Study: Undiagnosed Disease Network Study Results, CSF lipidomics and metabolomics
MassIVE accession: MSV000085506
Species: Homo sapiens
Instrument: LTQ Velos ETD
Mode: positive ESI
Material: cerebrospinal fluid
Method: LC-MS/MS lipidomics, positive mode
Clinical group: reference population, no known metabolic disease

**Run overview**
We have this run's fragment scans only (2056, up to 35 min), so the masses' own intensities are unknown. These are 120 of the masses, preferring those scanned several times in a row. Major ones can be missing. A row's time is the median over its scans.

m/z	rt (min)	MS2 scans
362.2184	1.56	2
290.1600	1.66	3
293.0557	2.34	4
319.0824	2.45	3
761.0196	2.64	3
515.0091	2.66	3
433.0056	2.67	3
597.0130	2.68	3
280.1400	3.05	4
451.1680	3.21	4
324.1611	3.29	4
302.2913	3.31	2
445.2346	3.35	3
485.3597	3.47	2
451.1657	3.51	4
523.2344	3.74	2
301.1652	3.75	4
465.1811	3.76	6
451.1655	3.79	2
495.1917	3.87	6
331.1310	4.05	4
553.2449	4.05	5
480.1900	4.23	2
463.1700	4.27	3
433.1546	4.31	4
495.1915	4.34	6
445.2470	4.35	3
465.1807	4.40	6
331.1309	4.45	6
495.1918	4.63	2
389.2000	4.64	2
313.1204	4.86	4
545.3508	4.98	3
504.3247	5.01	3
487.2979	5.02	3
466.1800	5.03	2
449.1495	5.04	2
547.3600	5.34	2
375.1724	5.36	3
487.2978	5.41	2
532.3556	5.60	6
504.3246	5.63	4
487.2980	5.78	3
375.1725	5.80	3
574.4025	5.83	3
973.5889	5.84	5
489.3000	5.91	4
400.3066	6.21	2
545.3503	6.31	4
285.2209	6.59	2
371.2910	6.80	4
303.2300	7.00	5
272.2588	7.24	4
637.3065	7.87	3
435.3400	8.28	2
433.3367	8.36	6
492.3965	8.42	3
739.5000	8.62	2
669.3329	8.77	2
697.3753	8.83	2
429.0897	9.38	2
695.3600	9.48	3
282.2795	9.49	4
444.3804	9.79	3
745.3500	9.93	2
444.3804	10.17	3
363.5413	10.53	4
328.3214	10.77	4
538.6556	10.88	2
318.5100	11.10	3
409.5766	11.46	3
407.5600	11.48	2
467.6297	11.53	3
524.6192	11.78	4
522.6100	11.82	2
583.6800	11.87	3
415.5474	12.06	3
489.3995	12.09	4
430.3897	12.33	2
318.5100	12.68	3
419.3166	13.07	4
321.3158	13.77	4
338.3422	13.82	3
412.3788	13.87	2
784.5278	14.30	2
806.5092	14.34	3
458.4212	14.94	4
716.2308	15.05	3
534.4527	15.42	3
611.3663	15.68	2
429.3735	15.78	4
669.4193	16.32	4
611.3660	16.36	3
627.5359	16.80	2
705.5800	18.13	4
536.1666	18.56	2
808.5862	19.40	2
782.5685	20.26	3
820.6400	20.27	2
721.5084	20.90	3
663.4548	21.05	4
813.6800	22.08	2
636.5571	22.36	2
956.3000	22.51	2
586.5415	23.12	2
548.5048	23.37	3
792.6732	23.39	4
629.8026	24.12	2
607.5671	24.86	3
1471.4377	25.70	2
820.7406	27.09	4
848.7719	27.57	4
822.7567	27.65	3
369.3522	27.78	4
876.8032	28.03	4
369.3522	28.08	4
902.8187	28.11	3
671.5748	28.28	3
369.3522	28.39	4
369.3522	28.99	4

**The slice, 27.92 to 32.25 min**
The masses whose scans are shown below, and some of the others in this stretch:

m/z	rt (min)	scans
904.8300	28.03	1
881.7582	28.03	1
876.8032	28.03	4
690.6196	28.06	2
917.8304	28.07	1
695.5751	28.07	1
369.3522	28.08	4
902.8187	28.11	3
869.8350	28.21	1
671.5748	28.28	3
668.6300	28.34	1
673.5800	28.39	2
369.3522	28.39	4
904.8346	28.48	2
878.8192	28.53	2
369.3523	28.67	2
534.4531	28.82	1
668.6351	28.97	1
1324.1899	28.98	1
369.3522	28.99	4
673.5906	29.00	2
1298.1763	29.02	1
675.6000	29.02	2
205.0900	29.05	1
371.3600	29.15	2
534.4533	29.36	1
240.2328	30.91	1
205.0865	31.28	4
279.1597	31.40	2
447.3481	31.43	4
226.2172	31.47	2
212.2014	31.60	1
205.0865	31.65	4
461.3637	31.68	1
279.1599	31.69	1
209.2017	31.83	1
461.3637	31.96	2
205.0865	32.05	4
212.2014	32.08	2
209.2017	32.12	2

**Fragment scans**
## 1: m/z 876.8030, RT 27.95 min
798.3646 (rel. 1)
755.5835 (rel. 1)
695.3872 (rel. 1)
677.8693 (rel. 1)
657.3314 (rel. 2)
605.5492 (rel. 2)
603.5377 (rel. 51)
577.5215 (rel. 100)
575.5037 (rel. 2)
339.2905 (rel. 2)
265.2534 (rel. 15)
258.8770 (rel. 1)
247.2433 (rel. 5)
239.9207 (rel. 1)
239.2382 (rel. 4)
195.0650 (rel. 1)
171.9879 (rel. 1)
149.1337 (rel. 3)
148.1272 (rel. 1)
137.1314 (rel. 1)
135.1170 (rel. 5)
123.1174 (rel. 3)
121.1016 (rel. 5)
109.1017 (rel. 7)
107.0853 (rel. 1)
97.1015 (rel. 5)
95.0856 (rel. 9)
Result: [M+NH4]+ of TG 52:2, C55H102O6 (rule-based lipid annotation).

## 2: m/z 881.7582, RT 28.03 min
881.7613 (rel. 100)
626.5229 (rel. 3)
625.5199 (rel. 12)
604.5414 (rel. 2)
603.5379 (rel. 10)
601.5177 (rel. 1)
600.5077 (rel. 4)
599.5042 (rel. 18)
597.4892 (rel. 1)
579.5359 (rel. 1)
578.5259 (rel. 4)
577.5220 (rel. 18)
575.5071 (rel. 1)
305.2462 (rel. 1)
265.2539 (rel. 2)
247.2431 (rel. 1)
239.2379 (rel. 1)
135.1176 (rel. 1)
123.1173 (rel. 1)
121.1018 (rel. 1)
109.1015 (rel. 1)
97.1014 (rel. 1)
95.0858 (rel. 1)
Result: Comes out with scan 1, and the two masses fit one molecule, C55H102O6, as [M+NH4]+ there and [M+Na]+ here. The ion is then C55H102NaO6+.

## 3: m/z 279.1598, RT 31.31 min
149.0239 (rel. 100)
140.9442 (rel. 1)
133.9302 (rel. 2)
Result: Likely formula C16H22O4 ([M+H]+, ion C16H23O4+). (p = 0.82). Likely class: Benzene and substituted derivatives.
Structure candidates for C16H22O4 [M+H]+, most likely first:
Dibutyl phthalate, CCCCOC(=O)c1ccccc1C(=O)OCCCC, p=0.34
Diisobutyl phthalate, CC(C)COC(=O)c1ccccc1C(=O)OCC(C)C, p=0.06
Octyl hydrogen phthalate, CCCCCCCCOC(=O)c1ccccc1C(=O)O, p=0.06
not listed, p=0.54

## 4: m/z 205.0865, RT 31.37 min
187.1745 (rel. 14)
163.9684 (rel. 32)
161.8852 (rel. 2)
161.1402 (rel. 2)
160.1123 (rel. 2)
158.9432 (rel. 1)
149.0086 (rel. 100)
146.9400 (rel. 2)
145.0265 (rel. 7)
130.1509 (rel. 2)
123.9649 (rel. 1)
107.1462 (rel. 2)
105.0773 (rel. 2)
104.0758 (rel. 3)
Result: Best ion formula, uncertain: C12H13O3+. A better scan would help confirm this. Much of the strong signal is not assigned to this ion.

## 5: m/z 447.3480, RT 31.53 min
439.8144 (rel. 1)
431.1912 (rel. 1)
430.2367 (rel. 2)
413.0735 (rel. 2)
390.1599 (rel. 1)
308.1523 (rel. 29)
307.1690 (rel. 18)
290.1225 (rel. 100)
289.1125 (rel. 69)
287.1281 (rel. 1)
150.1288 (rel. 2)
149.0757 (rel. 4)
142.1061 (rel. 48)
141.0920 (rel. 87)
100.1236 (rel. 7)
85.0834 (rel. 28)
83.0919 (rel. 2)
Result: Best ion formula, uncertain: C28H47O4+. Much of the strong signal is not assigned to this ion.

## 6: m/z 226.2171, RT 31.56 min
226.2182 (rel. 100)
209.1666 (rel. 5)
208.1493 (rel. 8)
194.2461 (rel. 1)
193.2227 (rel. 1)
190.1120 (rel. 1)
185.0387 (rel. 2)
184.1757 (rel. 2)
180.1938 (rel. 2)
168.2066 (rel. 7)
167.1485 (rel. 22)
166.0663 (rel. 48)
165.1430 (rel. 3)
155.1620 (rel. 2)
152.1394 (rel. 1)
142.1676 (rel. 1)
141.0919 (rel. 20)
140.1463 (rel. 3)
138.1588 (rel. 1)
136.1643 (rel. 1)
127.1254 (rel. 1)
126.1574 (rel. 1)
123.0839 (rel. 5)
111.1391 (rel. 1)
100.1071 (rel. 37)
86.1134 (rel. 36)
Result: Best ion formula, uncertain: C14H28NO+. A better scan would help confirm this. Much of the strong signal is not assigned to this ion.

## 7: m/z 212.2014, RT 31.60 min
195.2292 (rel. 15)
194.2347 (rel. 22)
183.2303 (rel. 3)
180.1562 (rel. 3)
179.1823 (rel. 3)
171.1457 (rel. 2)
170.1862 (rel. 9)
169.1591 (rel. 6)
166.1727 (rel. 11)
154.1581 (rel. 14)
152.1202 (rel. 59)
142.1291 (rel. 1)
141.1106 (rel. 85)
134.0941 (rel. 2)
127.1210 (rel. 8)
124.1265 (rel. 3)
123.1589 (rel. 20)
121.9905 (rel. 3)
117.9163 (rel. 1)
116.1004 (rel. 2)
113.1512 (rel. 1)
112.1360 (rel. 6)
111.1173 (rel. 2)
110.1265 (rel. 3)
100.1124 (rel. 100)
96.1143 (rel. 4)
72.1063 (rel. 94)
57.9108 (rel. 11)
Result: Best ion formula, uncertain: C13H26NO+.

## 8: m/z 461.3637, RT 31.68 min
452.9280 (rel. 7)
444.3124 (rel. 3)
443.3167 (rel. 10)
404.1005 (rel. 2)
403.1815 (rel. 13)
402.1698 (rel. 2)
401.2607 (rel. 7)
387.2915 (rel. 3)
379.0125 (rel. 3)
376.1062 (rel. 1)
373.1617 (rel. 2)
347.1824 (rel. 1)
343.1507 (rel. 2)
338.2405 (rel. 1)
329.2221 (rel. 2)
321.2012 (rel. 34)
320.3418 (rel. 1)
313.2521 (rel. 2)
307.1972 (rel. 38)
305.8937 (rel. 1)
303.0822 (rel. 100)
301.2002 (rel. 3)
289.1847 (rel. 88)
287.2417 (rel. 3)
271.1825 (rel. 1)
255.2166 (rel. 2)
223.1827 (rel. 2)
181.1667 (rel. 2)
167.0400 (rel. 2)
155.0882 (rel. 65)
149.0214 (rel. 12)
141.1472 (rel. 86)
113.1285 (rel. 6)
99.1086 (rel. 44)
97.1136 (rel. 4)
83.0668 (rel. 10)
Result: Best ion formula, uncertain: C29H49O4+. This ion alone may not settle the call. Much of the strong signal is not assigned to this ion.

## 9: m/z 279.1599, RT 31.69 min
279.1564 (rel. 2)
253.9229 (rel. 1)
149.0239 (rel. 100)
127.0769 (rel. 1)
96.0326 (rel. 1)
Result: Likely formula C16H22O4 ([M+H]+, ion C16H23O4+). (p = 0.81). Likely class: Benzene and substituted derivatives.
Structure candidates for C16H22O4 [M+H]+, most likely first:
Dibutyl phthalate, CCCCOC(=O)c1ccccc1C(=O)OCCCC, p=0.27
Octyl hydrogen phthalate, CCCCCCCCOC(=O)c1ccccc1C(=O)O, p=0.06
Diisobutyl phthalate, CC(C)COC(=O)c1ccccc1C(=O)OCC(C)C, p=0.05
not listed, p=0.62

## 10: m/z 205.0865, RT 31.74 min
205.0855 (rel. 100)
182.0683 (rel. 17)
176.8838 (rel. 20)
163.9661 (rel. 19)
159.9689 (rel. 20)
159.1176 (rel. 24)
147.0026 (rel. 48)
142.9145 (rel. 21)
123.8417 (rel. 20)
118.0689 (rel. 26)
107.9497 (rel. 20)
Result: Best ion formula, uncertain: C12H13O3+. A better scan would help confirm this.

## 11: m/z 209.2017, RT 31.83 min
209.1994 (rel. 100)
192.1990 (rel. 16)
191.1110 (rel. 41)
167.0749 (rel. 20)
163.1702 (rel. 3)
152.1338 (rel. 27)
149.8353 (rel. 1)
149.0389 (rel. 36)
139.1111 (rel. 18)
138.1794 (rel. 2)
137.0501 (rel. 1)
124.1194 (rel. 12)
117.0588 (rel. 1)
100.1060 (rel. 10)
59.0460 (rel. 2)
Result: Best ion formula, uncertain: C13H25N2+. A better scan would help confirm this.

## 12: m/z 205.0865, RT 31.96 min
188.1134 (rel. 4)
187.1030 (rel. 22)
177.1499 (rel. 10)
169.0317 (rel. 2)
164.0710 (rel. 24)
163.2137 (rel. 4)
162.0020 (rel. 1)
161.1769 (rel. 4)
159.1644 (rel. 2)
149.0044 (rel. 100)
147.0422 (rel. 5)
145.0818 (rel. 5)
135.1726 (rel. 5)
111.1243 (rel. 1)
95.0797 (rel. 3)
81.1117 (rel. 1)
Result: Ion formula C12H13O3+; adduct and structure open. A better scan would help confirm this. Much of the strong signal is not assigned to this ion.

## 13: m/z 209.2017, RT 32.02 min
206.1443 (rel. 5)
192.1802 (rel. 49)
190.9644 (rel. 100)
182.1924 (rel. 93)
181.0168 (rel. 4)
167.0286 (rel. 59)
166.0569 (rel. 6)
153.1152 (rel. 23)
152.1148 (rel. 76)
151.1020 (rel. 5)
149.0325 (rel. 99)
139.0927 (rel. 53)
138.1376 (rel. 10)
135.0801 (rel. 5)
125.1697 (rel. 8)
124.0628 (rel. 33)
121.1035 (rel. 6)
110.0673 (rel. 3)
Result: Best ion formula, uncertain: C13H25N2+. A better scan would help confirm this.

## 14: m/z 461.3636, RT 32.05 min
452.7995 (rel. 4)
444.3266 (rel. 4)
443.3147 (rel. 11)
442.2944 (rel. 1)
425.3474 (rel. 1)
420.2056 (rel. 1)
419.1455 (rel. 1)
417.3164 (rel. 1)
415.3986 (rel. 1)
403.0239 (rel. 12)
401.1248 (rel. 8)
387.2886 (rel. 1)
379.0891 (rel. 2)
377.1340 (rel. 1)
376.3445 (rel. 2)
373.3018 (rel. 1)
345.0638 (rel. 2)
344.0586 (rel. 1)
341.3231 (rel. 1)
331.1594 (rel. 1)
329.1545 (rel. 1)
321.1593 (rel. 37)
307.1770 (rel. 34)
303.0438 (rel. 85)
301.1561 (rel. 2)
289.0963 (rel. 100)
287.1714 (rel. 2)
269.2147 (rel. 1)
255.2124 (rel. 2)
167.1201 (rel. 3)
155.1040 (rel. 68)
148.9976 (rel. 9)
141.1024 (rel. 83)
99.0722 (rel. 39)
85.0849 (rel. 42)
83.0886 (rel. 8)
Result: Best ion formula, uncertain: C29H49O4+. This ion alone may not settle the call. Much of the strong signal is not assigned to this ion.

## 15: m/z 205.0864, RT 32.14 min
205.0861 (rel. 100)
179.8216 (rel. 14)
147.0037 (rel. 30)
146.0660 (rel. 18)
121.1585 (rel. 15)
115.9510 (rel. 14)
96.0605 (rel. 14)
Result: Best ion formula, uncertain: C12H13O3+. A better scan would help confirm this.

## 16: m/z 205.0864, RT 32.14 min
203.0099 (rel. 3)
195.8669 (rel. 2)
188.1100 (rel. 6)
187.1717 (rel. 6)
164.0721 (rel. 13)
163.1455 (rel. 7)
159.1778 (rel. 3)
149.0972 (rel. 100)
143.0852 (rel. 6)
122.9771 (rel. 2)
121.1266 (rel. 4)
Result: Best ion formula, uncertain: C12H13O3+. (p = 0.71).
Structure candidates for C12H12O3 [M+H]+, most likely first:
4-ethyl-7-methoxycoumarin, CCc1cc(=O)oc2cc(OC)ccc12, p=0.17
O=Cc1oc2c(c1C1CC1)C(=O)CCC2, p=0.04
not listed, p=0.79

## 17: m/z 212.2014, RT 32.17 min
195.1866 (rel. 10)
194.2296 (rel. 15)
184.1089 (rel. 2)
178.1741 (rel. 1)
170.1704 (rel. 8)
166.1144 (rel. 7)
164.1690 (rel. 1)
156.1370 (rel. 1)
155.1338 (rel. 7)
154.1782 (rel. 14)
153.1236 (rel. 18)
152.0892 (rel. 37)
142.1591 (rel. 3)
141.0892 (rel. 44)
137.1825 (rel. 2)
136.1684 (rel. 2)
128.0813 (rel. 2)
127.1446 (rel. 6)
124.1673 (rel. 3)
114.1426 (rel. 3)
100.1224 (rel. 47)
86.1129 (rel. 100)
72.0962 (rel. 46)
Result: Best ion formula, uncertain: C13H26NO+. A better scan would help confirm this. Much of the strong signal is not assigned to this ion.

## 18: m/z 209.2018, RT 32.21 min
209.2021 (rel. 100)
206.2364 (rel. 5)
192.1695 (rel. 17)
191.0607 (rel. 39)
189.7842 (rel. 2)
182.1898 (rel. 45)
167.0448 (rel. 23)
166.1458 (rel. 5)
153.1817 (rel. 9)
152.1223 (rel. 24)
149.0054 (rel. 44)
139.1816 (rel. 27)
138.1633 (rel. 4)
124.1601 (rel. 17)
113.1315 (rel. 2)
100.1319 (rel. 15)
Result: Best ion formula, uncertain: C13H25N2+. A better scan would help confirm this.

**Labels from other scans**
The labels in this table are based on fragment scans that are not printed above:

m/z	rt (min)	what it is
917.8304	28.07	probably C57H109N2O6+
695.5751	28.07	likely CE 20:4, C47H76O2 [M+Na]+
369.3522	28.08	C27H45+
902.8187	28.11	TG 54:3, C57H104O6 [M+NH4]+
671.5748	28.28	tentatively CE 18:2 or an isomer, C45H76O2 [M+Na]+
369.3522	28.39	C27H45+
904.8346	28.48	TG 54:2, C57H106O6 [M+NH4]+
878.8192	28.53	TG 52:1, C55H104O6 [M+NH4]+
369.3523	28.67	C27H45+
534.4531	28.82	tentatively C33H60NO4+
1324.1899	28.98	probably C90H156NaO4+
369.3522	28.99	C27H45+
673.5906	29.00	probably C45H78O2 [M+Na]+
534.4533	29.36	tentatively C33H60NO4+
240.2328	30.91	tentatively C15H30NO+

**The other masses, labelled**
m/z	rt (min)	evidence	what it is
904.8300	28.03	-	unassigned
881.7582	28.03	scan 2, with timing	probably [M+Na]+ of the molecule that gives 876.8032 (TG 52:2)
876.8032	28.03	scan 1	TG 52:2, C55H102O6 [M+NH4]+
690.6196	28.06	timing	probably [M+NH4]+ of the molecule that gives 695.5751 (likely CE 20:4)
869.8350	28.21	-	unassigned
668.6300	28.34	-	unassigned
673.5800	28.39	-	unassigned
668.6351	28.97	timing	probably [M+NH4]+ of the molecule that gives 673.5906 (C45H78O2)
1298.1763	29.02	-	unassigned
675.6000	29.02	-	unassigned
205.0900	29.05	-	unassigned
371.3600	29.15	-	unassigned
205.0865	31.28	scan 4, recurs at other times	tentatively C12H13O3+ (the spectrum may be mixed) (perhaps background, or a peak's tail)
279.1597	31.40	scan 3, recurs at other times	probably C16H22O4 [M+H]+ (perhaps background, or a peak's tail)
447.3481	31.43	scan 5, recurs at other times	tentatively C28H47O4+ (the spectrum may be mixed) (perhaps background, or a peak's tail)
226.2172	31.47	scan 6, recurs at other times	tentatively C14H28NO+ (the spectrum may be mixed) (perhaps background, or a peak's tail)
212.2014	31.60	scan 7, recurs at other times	tentatively C13H26NO+ (perhaps background, or a peak's tail)
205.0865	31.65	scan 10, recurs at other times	tentatively C12H13O3+ (perhaps background, or a peak's tail)
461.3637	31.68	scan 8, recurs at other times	tentatively C29H49O4+ (the spectrum may be mixed) (perhaps background, or a peak's tail)
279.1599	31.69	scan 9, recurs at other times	probably C16H22O4 [M+H]+ (perhaps background, or a peak's tail)
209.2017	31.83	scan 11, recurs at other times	tentatively C13H25N2+ (perhaps background, or a peak's tail)
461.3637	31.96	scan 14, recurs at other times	tentatively C29H49O4+ (the spectrum may be mixed) (perhaps background, or a peak's tail)
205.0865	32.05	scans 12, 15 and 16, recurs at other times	probably C12H13O3+ (the spectrum may be mixed) (perhaps background, or a peak's tail)
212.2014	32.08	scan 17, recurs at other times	tentatively C13H26NO+ (the spectrum may be mixed) (perhaps background, or a peak's tail)
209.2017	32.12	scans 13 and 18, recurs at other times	tentatively C13H25N2+ (perhaps background, or a peak's tail)

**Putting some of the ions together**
- At 28.03 min, 2 masses probably come from one molecule, TG 52:2 (C55H102O6): 876.8032 [M+NH4]+ and 881.7582 [M+Na]+.
- At 28.07 min, 2 masses probably come from one molecule, likely CE 20:4 (C47H76O2): 695.5751 [M+Na]+ and 690.6196 [M+NH4]+.
- At 29.00 min, 2 masses probably come from one molecule, C45H78O2: 673.5906 [M+Na]+ and 668.6351 [M+NH4]+.